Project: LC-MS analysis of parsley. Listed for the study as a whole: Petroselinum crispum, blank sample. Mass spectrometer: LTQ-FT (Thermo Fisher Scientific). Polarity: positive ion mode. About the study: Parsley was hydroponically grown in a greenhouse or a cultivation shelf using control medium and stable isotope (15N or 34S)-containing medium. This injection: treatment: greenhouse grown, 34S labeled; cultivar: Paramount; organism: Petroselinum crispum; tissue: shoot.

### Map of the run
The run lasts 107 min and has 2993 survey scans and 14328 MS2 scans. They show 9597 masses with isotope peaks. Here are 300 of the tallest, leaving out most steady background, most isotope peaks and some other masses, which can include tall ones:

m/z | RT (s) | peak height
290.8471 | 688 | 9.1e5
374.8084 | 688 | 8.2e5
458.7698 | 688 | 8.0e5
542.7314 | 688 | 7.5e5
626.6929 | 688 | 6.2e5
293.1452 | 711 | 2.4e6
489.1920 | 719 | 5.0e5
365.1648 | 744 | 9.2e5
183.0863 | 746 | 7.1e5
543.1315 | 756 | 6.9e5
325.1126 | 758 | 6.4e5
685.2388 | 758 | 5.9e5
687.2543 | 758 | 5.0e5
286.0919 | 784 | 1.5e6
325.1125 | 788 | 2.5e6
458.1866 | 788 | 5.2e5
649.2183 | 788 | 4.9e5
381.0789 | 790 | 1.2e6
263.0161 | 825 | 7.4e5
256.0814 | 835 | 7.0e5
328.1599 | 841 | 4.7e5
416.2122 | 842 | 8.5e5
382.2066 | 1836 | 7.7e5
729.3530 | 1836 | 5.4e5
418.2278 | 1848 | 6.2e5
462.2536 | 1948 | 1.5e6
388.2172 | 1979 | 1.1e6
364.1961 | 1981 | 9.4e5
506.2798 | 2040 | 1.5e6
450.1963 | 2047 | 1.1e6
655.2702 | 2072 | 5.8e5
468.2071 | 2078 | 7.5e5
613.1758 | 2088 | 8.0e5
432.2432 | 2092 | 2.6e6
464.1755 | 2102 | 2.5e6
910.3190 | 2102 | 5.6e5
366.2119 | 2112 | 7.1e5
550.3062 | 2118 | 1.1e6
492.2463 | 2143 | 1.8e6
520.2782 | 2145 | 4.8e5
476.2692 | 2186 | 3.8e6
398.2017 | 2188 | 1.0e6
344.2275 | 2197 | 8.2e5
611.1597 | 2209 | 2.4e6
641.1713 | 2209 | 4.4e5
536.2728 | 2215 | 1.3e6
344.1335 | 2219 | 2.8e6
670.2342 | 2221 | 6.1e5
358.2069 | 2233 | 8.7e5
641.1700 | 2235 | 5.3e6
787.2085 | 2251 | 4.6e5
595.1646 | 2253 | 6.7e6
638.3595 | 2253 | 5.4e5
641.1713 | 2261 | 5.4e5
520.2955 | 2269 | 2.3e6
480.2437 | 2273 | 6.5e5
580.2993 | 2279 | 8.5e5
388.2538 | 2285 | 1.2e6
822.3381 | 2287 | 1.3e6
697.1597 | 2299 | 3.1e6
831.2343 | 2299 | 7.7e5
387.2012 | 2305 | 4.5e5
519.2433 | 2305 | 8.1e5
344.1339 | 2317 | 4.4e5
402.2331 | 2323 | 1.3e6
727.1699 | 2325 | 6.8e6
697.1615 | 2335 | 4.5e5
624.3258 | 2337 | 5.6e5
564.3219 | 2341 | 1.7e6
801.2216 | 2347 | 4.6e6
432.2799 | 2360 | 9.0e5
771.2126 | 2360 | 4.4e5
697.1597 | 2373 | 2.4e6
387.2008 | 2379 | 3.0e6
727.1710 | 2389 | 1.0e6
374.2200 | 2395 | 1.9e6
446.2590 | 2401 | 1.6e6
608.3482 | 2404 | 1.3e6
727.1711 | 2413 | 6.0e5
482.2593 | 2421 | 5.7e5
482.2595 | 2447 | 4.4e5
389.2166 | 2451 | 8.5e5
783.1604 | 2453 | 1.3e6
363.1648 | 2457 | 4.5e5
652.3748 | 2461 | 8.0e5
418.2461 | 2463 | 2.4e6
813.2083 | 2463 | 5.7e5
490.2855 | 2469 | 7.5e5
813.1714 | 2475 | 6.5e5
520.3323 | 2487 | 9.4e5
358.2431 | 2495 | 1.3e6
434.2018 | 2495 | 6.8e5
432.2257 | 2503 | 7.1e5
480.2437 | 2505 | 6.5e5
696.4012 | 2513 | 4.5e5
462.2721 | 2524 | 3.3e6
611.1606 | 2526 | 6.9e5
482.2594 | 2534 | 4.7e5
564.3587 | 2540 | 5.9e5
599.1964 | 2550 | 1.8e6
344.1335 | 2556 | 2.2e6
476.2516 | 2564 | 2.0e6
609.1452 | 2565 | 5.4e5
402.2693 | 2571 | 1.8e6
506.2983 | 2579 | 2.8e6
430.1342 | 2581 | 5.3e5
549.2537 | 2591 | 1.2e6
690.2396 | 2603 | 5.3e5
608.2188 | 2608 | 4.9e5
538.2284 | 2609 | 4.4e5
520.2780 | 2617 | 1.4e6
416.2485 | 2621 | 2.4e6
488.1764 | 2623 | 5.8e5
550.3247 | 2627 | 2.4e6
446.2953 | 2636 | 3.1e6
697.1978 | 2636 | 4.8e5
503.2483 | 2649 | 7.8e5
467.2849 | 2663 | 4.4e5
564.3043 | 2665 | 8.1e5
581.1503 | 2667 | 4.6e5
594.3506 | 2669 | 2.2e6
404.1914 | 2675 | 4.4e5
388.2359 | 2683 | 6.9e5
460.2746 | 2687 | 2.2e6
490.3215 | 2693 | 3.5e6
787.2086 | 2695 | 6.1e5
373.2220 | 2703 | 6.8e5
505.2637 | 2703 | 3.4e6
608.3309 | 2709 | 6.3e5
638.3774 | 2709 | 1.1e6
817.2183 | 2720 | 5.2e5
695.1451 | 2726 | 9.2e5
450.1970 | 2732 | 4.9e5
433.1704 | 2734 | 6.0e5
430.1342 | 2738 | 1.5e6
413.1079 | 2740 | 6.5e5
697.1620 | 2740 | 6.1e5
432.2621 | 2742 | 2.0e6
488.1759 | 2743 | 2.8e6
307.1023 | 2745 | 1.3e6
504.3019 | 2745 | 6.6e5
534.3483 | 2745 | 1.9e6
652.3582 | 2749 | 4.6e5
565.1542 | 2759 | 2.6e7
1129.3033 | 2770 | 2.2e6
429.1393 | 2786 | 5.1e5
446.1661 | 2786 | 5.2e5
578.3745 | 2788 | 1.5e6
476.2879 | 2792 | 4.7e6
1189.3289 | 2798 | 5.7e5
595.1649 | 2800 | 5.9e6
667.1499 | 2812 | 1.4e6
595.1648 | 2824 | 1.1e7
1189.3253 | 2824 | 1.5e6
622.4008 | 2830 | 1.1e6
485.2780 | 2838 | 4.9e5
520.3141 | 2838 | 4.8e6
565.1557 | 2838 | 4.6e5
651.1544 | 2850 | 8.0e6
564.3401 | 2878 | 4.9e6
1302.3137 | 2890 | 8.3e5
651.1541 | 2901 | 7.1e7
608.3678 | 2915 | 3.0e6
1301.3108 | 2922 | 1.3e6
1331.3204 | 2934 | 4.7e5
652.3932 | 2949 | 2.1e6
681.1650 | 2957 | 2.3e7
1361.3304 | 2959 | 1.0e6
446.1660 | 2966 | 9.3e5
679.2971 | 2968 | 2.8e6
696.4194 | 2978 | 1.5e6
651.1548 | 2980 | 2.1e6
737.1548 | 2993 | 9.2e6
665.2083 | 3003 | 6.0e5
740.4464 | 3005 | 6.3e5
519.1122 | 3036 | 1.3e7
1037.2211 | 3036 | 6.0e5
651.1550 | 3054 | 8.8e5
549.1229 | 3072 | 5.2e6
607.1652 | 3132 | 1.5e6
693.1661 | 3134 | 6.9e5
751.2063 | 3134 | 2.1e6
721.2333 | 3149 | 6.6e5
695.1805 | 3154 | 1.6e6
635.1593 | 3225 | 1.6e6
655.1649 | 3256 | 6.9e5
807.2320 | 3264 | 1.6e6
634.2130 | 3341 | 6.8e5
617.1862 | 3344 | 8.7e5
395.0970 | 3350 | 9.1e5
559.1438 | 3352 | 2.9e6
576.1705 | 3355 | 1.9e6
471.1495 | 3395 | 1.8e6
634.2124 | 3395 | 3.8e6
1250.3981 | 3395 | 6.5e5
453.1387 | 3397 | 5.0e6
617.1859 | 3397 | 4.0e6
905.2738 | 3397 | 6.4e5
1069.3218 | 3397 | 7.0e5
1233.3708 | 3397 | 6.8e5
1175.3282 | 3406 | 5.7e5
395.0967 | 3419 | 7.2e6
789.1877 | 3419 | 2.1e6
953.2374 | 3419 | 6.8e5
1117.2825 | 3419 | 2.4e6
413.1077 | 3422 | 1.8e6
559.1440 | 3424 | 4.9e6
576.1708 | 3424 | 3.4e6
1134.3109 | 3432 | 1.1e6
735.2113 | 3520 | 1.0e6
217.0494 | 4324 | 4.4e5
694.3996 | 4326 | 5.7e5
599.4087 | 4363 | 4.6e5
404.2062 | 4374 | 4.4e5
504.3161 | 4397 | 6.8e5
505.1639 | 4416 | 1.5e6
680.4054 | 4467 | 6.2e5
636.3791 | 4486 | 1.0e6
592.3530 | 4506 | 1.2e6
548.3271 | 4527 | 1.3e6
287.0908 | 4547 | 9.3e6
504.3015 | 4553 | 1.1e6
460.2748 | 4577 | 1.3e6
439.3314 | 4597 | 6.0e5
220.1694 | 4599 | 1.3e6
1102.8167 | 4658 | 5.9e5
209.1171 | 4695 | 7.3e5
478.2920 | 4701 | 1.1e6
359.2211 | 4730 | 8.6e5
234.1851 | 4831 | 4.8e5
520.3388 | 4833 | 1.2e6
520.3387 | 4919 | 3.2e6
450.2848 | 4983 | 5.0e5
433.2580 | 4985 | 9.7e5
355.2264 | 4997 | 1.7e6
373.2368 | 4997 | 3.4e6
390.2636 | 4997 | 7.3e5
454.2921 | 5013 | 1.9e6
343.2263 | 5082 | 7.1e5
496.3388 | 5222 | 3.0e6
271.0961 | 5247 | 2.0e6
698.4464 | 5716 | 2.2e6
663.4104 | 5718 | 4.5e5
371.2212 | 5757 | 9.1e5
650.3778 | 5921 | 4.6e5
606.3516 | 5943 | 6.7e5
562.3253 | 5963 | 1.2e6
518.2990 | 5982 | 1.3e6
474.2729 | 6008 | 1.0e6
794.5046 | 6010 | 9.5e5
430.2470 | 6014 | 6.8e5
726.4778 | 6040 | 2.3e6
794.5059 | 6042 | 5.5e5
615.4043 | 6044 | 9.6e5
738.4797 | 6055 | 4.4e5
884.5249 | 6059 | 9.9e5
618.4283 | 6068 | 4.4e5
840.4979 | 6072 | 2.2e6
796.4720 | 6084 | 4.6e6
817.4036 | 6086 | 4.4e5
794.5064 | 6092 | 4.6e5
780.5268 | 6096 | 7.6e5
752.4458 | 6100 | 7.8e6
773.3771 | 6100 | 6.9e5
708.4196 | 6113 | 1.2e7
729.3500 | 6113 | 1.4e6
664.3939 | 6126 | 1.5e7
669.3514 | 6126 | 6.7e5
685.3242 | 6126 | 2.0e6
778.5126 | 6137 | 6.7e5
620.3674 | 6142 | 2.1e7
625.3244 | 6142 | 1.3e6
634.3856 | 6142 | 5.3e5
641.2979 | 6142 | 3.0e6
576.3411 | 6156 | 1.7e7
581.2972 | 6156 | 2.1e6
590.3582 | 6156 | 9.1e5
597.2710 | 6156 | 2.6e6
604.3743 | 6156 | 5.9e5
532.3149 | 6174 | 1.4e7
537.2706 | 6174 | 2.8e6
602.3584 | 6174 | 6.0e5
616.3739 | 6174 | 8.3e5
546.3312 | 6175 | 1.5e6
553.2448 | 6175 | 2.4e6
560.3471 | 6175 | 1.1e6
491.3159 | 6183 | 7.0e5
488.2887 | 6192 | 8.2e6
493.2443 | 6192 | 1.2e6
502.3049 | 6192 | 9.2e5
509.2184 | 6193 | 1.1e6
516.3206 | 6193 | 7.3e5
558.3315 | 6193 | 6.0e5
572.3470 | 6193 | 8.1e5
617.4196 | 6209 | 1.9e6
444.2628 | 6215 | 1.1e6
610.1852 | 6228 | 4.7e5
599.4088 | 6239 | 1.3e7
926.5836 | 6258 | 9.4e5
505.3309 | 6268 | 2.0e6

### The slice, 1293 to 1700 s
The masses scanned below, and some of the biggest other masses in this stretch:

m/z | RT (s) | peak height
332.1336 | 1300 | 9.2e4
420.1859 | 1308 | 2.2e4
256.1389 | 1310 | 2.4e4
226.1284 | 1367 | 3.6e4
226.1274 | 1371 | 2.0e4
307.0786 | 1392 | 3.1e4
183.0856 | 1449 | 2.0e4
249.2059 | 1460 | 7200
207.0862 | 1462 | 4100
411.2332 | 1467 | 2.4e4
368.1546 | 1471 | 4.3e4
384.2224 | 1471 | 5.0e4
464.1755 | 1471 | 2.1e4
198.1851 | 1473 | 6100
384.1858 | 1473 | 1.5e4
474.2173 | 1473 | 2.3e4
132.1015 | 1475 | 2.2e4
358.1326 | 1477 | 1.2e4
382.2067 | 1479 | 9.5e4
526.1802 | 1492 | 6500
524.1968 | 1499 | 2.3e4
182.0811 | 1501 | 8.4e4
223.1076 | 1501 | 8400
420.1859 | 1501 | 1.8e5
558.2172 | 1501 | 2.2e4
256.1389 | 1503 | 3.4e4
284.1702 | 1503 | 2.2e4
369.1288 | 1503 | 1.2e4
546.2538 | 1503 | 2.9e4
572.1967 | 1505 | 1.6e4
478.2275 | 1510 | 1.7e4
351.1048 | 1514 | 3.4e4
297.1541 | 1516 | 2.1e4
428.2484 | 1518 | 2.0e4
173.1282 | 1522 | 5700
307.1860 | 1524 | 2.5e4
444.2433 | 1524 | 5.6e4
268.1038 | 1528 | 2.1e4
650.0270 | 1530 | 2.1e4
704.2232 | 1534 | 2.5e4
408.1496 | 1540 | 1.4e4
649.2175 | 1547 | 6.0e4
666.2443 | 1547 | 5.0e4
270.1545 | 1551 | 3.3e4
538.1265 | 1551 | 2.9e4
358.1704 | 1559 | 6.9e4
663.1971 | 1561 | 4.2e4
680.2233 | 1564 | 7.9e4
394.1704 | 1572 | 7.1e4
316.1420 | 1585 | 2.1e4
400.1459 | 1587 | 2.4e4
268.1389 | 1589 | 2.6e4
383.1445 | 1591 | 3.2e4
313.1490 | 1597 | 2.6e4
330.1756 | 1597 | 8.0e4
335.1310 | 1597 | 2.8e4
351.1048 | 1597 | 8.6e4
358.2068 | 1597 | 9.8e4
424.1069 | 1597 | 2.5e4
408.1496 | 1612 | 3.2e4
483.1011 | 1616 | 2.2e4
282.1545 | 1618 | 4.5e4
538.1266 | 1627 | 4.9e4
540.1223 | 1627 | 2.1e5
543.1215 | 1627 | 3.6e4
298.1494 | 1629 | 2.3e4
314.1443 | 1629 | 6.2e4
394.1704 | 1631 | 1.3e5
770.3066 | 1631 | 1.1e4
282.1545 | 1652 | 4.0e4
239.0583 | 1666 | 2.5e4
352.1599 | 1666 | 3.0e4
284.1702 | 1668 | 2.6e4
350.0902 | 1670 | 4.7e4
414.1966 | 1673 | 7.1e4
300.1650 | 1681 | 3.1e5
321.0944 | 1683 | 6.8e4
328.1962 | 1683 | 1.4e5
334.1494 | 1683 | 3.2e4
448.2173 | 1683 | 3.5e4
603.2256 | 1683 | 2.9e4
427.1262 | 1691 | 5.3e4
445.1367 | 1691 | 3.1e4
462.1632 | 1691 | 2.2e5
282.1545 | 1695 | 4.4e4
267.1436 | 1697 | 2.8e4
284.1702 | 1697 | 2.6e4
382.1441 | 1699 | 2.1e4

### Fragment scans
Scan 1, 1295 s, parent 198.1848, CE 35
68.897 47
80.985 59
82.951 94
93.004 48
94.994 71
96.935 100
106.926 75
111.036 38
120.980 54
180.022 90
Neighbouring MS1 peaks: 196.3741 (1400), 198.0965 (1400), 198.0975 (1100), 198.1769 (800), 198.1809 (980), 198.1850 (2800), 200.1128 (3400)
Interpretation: Formula: undetermined. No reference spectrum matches. The spectrum may be mixed.

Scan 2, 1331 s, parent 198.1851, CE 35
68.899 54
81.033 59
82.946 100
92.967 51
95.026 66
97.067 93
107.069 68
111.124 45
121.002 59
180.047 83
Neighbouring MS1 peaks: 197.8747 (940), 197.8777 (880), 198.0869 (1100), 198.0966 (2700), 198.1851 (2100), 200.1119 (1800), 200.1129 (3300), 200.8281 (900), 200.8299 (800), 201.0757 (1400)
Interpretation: Ion formula probably C12H24NO+. Much of the strong signal is not assigned to this ion. The spectrum may be mixed.

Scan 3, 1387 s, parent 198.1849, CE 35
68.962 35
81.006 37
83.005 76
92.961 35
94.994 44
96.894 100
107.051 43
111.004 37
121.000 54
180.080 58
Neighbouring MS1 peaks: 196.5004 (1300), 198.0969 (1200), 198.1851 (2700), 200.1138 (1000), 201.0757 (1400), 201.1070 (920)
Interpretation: Ion formula probably C12H24NO+. Much of the strong signal is not assigned to this ion.

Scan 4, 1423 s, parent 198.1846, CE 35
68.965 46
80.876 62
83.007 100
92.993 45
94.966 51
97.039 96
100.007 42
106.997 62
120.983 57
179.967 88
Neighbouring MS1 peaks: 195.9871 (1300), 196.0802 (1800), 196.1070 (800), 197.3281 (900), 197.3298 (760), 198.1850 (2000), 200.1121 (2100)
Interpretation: Formula: undetermined. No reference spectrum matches.

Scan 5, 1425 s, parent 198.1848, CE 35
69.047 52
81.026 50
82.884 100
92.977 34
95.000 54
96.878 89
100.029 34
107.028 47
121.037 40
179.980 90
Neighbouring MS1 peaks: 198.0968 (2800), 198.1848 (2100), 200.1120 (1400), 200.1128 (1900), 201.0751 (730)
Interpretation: Ion formula probably C12H24NO+. Much of the strong signal is not assigned to this ion. The spectrum may be mixed.

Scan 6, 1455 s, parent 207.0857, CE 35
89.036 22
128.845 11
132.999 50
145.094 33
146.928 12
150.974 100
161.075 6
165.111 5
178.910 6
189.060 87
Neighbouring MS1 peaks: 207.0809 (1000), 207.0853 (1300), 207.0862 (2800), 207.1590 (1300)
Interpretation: Ion formula probably C8H15O6+. This scan alone may not settle the call. Much of the strong signal is not assigned to this ion. The spectrum may be mixed.

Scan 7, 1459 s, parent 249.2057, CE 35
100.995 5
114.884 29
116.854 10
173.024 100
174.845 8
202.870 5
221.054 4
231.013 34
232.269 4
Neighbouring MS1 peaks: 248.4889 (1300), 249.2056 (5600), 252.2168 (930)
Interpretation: The ion is C13H29O4+. This scan alone may not settle the call. Much of the strong signal is not assigned to this ion.

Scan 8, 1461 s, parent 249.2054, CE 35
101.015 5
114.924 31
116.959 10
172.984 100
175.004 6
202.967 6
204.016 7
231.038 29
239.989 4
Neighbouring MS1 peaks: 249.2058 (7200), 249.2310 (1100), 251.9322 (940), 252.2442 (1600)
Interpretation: The ion is C13H29O4+. This scan alone may not settle the call. Much of the strong signal is not assigned to this ion.

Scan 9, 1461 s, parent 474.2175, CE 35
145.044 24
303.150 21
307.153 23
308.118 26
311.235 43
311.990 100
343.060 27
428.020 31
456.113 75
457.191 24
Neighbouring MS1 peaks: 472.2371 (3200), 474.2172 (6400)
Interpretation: Precursor loses NH3 to 457.191. Formula: undetermined. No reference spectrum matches.

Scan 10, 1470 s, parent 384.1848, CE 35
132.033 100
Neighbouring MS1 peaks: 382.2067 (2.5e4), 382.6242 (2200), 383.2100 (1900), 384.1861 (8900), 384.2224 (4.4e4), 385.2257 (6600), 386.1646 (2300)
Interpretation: Tentative formulas, best first: C22H27ClN3O+ 0.09. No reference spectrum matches. The spectrum may be mixed.

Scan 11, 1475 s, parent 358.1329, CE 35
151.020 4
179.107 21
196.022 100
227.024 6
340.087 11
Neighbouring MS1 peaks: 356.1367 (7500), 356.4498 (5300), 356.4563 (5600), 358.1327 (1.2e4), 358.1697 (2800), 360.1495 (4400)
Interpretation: Formula: undetermined. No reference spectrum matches.

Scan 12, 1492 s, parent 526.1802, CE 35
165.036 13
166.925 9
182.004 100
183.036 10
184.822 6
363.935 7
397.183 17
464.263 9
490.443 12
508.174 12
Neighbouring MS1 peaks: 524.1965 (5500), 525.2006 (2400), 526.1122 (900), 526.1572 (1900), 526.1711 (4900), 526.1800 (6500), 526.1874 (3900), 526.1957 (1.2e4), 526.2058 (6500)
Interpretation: Tentative formulas, best first: C28H33NO5PS+ 0.21. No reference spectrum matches. The spectrum may be mixed.

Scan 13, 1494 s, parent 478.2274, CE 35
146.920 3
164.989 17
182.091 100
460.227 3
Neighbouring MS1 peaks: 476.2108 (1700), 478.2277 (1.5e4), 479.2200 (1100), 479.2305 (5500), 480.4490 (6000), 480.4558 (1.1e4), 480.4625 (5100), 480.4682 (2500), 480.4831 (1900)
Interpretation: Formula: undetermined. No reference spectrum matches.

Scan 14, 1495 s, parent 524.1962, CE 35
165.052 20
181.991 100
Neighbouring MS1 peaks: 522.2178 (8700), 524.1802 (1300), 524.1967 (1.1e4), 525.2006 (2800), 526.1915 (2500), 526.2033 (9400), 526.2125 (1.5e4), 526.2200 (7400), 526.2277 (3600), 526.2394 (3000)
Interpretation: Tentative formulas, best first: C19H35NNaO14+ 0.22. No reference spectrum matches.

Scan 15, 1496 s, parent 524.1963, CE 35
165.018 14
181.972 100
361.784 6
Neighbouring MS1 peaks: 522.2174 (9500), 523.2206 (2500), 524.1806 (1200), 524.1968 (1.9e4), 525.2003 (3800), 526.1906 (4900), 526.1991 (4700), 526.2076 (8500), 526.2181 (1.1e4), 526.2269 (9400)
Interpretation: Tentative formulas, best first: C21H34NO14+ 0.66. Top candidate: [M+NH4]+ of C21H30O14. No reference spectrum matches.

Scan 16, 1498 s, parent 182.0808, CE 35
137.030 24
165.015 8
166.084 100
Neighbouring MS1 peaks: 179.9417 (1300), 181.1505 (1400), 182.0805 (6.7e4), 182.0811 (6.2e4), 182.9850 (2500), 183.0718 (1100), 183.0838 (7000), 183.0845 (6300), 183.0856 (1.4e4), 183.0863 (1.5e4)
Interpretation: The ion is C9H12NO3+. This scan alone may not settle the call. Much of the strong signal is not assigned to this ion. The spectrum may be mixed.

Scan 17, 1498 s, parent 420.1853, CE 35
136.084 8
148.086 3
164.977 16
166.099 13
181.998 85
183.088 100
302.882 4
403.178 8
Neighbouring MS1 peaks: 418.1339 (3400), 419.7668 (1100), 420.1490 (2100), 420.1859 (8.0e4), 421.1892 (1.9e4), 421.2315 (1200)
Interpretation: Formula: undetermined. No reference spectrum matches.

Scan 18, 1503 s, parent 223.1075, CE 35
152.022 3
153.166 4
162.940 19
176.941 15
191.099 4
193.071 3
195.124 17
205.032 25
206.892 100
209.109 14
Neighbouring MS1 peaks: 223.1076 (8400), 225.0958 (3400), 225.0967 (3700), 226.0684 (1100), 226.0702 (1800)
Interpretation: Ion formula probably C11H15N2O3+. This ion alone may not settle the call. Much of the strong signal is not assigned to this ion.

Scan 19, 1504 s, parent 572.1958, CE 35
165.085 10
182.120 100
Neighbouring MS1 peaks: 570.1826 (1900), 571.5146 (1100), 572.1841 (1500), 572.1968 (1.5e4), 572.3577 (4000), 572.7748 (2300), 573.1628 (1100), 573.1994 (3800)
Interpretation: Formula: undetermined. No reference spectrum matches.

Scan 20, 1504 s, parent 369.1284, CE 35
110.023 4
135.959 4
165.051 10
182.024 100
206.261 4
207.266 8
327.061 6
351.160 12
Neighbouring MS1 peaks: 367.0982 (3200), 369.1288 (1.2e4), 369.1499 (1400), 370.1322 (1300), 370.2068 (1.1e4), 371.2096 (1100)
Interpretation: Tentative formulas, best first: C16H21N2O8+ 0.25. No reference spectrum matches.

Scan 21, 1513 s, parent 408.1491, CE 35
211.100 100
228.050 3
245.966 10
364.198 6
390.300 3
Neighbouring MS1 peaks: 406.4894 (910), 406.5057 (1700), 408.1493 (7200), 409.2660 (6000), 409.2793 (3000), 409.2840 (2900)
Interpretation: Tentative formulas, best first: C16H26NO11+ 0.30. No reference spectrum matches.

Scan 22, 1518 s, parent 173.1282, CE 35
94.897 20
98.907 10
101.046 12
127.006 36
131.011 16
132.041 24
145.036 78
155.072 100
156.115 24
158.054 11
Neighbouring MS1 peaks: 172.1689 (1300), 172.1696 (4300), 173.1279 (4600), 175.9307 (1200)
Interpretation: Ion formula probably C8H17N2O2+. Much of the strong signal is not assigned to this ion.

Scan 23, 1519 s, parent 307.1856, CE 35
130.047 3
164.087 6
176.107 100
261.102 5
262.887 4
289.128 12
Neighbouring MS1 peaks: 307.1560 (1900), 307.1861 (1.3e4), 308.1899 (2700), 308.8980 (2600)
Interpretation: Tentative formulas, best first: C13H27N2O6+ 0.09. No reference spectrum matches.

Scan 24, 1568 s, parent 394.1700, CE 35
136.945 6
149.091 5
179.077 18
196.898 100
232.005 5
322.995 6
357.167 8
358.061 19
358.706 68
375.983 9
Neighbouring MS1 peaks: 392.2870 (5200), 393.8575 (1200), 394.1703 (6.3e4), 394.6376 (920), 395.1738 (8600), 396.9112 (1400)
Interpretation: Ion formula probably C16H28NO10+. This scan alone may not settle the call. Much of the strong signal is not assigned to this ion.

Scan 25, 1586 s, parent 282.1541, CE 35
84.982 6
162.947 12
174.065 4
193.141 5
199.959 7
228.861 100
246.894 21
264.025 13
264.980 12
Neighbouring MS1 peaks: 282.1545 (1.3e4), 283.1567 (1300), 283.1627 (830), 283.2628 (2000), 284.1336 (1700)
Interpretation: The ion is C11H24NO7+. This scan alone may not settle the call. Much of the strong signal is not assigned to this ion.

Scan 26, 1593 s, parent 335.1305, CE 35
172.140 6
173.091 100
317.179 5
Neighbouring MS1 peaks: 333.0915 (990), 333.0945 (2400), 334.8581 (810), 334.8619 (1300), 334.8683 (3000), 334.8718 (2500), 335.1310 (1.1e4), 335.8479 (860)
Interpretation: Ion formula probably C18H23O4S+. Much of the strong signal is not assigned to this ion.

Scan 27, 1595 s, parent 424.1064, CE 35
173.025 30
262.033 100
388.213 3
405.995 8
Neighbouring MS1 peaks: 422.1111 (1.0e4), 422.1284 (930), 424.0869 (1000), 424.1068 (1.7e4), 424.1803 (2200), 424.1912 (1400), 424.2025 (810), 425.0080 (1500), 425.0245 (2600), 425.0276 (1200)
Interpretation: Tentative formulas, best first: C19H22NO8S+ 0.79. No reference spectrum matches.

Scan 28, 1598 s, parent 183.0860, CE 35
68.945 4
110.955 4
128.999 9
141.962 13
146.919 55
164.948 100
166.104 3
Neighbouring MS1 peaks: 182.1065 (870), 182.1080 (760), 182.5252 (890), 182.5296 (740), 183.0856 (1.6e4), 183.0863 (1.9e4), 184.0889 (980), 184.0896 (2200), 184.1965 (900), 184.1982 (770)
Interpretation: The ion is C6H15O6+. This scan alone may not settle the call. Much of the strong signal is not assigned to this ion.

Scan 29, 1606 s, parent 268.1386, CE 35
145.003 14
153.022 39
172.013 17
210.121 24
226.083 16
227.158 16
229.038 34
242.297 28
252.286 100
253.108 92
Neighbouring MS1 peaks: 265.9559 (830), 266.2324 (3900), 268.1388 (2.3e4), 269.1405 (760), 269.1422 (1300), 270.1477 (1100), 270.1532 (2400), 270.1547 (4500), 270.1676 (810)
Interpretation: Ion formula probably C10H22NO7+. This scan alone may not settle the call. Much of the strong signal is not assigned to this ion.

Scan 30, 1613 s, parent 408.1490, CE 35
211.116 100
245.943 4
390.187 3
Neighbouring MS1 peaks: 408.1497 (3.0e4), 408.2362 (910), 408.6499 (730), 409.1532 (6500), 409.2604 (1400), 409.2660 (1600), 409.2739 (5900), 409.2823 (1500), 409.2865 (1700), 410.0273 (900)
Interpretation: Formula: undetermined. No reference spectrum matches.

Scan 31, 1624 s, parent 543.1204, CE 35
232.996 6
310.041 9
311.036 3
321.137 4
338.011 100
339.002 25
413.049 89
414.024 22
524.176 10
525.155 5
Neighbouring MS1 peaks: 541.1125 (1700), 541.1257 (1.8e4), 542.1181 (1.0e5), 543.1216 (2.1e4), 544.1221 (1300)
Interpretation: Formula: undetermined. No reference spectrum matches.

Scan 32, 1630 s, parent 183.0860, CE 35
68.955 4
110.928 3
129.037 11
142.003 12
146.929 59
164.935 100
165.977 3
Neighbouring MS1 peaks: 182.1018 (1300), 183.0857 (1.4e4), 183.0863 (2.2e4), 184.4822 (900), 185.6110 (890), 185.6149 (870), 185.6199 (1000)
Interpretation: Ion formula probably C6H15O6+. This scan alone may not settle the call. Much of the strong signal is not assigned to this ion.

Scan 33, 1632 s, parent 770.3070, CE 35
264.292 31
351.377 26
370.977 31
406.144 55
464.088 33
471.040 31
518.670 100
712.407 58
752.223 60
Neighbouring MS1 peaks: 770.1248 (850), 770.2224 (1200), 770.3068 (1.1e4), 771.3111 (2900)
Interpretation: Ion formula probably C32H52NO20+. This ion alone may not settle the call. Much of the strong signal is not assigned to this ion.

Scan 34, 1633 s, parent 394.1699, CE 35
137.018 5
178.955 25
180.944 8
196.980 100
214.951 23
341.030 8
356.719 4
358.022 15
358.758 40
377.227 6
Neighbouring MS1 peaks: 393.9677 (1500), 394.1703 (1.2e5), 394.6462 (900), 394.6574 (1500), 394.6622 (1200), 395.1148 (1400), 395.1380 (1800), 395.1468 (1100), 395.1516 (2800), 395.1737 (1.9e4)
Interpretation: Ion formula probably C16H28NO10+. Much of the strong signal is not assigned to this ion.

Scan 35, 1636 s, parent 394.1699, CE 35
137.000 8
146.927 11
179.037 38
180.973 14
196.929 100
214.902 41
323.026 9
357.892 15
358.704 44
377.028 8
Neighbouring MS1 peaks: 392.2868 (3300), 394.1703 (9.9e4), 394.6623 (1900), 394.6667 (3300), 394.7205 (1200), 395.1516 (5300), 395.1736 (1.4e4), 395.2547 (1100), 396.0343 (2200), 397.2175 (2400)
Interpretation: The ion is C16H28NO10+. This scan alone may not settle the call. Much of the strong signal is not assigned to this ion.

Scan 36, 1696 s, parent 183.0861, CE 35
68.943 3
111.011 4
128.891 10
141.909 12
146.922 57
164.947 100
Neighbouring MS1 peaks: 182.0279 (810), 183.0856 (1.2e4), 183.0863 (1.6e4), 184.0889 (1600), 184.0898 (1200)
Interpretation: The ion is C6H15O6+. This scan alone may not settle the call. Much of the strong signal is not assigned to this ion.

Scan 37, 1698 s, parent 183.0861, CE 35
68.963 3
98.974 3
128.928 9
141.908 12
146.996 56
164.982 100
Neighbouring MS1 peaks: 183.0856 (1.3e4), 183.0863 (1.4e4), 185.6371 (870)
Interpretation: Ion formula probably C6H15O6+. This scan alone may not settle the call. Much of the strong signal is not assigned to this ion. The spectrum may be mixed.

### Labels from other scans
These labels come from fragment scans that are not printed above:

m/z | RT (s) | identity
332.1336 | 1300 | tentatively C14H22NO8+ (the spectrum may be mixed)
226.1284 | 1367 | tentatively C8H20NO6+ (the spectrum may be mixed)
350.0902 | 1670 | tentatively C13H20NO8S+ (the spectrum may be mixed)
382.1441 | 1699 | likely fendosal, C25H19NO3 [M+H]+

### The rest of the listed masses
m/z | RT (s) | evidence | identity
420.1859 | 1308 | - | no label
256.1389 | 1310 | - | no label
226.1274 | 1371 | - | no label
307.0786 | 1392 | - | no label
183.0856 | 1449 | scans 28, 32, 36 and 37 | probably C6H15O6+ (the spectrum may be mixed)
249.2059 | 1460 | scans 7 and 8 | probably C13H29O4+ (the spectrum may be mixed)
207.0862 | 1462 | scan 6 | tentatively C8H15O6+ (the spectrum may be mixed)
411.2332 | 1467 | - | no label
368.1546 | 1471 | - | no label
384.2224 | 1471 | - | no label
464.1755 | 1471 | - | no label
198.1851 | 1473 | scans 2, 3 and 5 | tentatively C12H24NO+ (the spectrum may be mixed)
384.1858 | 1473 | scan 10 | no label
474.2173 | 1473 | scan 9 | no label
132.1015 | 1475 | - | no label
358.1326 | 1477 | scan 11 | no label
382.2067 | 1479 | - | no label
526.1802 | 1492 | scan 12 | no label
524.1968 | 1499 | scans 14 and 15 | no label
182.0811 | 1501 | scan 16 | probably C9H12NO3+ (the spectrum may be mixed)
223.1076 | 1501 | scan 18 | tentatively C11H15N2O3+ (the spectrum may be mixed)
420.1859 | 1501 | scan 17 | no label
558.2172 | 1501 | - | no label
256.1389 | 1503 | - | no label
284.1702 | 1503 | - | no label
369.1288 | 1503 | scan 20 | no label
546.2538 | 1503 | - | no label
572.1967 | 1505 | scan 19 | no label
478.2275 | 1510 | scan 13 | no label
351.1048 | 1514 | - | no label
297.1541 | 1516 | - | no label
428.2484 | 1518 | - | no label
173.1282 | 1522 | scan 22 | tentatively C8H17N2O2+ (the spectrum may be mixed)
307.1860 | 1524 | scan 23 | no label
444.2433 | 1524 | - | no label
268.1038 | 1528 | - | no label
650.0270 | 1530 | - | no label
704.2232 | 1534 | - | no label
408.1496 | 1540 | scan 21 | no label
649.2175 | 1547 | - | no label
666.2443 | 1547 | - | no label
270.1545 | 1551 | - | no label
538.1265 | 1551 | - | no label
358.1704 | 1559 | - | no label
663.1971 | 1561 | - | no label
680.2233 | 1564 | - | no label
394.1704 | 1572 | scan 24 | tentatively C16H28NO10+ (the spectrum may be mixed)
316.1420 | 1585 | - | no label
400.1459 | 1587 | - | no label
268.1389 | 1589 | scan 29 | tentatively C10H22NO7+ (the spectrum may be mixed)
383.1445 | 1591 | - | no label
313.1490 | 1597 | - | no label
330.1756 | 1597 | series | likely a PEG-type polymer or detergent, in a series 44.026 Da apart in neutral mass
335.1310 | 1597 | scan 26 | tentatively C18H23O4S+ (the spectrum may be mixed)
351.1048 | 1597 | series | likely a PEG-type polymer or detergent, in a series 44.026 Da apart in neutral mass
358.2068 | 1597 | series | likely a PEG-type polymer or detergent, in a series 44.026 Da apart in neutral mass
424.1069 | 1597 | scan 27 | no label
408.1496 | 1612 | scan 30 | no label
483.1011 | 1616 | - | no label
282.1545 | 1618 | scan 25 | probably C11H24NO7+ (the spectrum may be mixed)
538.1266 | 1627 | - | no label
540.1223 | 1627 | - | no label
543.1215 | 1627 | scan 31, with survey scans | probably an isotope peak of 540.1223
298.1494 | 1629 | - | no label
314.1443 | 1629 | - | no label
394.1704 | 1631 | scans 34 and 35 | tentatively C16H28NO10+ (the spectrum may be mixed)
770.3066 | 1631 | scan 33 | tentatively C32H52NO20+ (the spectrum may be mixed)
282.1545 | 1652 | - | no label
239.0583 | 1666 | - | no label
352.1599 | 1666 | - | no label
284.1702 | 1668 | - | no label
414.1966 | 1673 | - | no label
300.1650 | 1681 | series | likely a PEG-type polymer or detergent, in a series 44.026 Da apart in neutral mass
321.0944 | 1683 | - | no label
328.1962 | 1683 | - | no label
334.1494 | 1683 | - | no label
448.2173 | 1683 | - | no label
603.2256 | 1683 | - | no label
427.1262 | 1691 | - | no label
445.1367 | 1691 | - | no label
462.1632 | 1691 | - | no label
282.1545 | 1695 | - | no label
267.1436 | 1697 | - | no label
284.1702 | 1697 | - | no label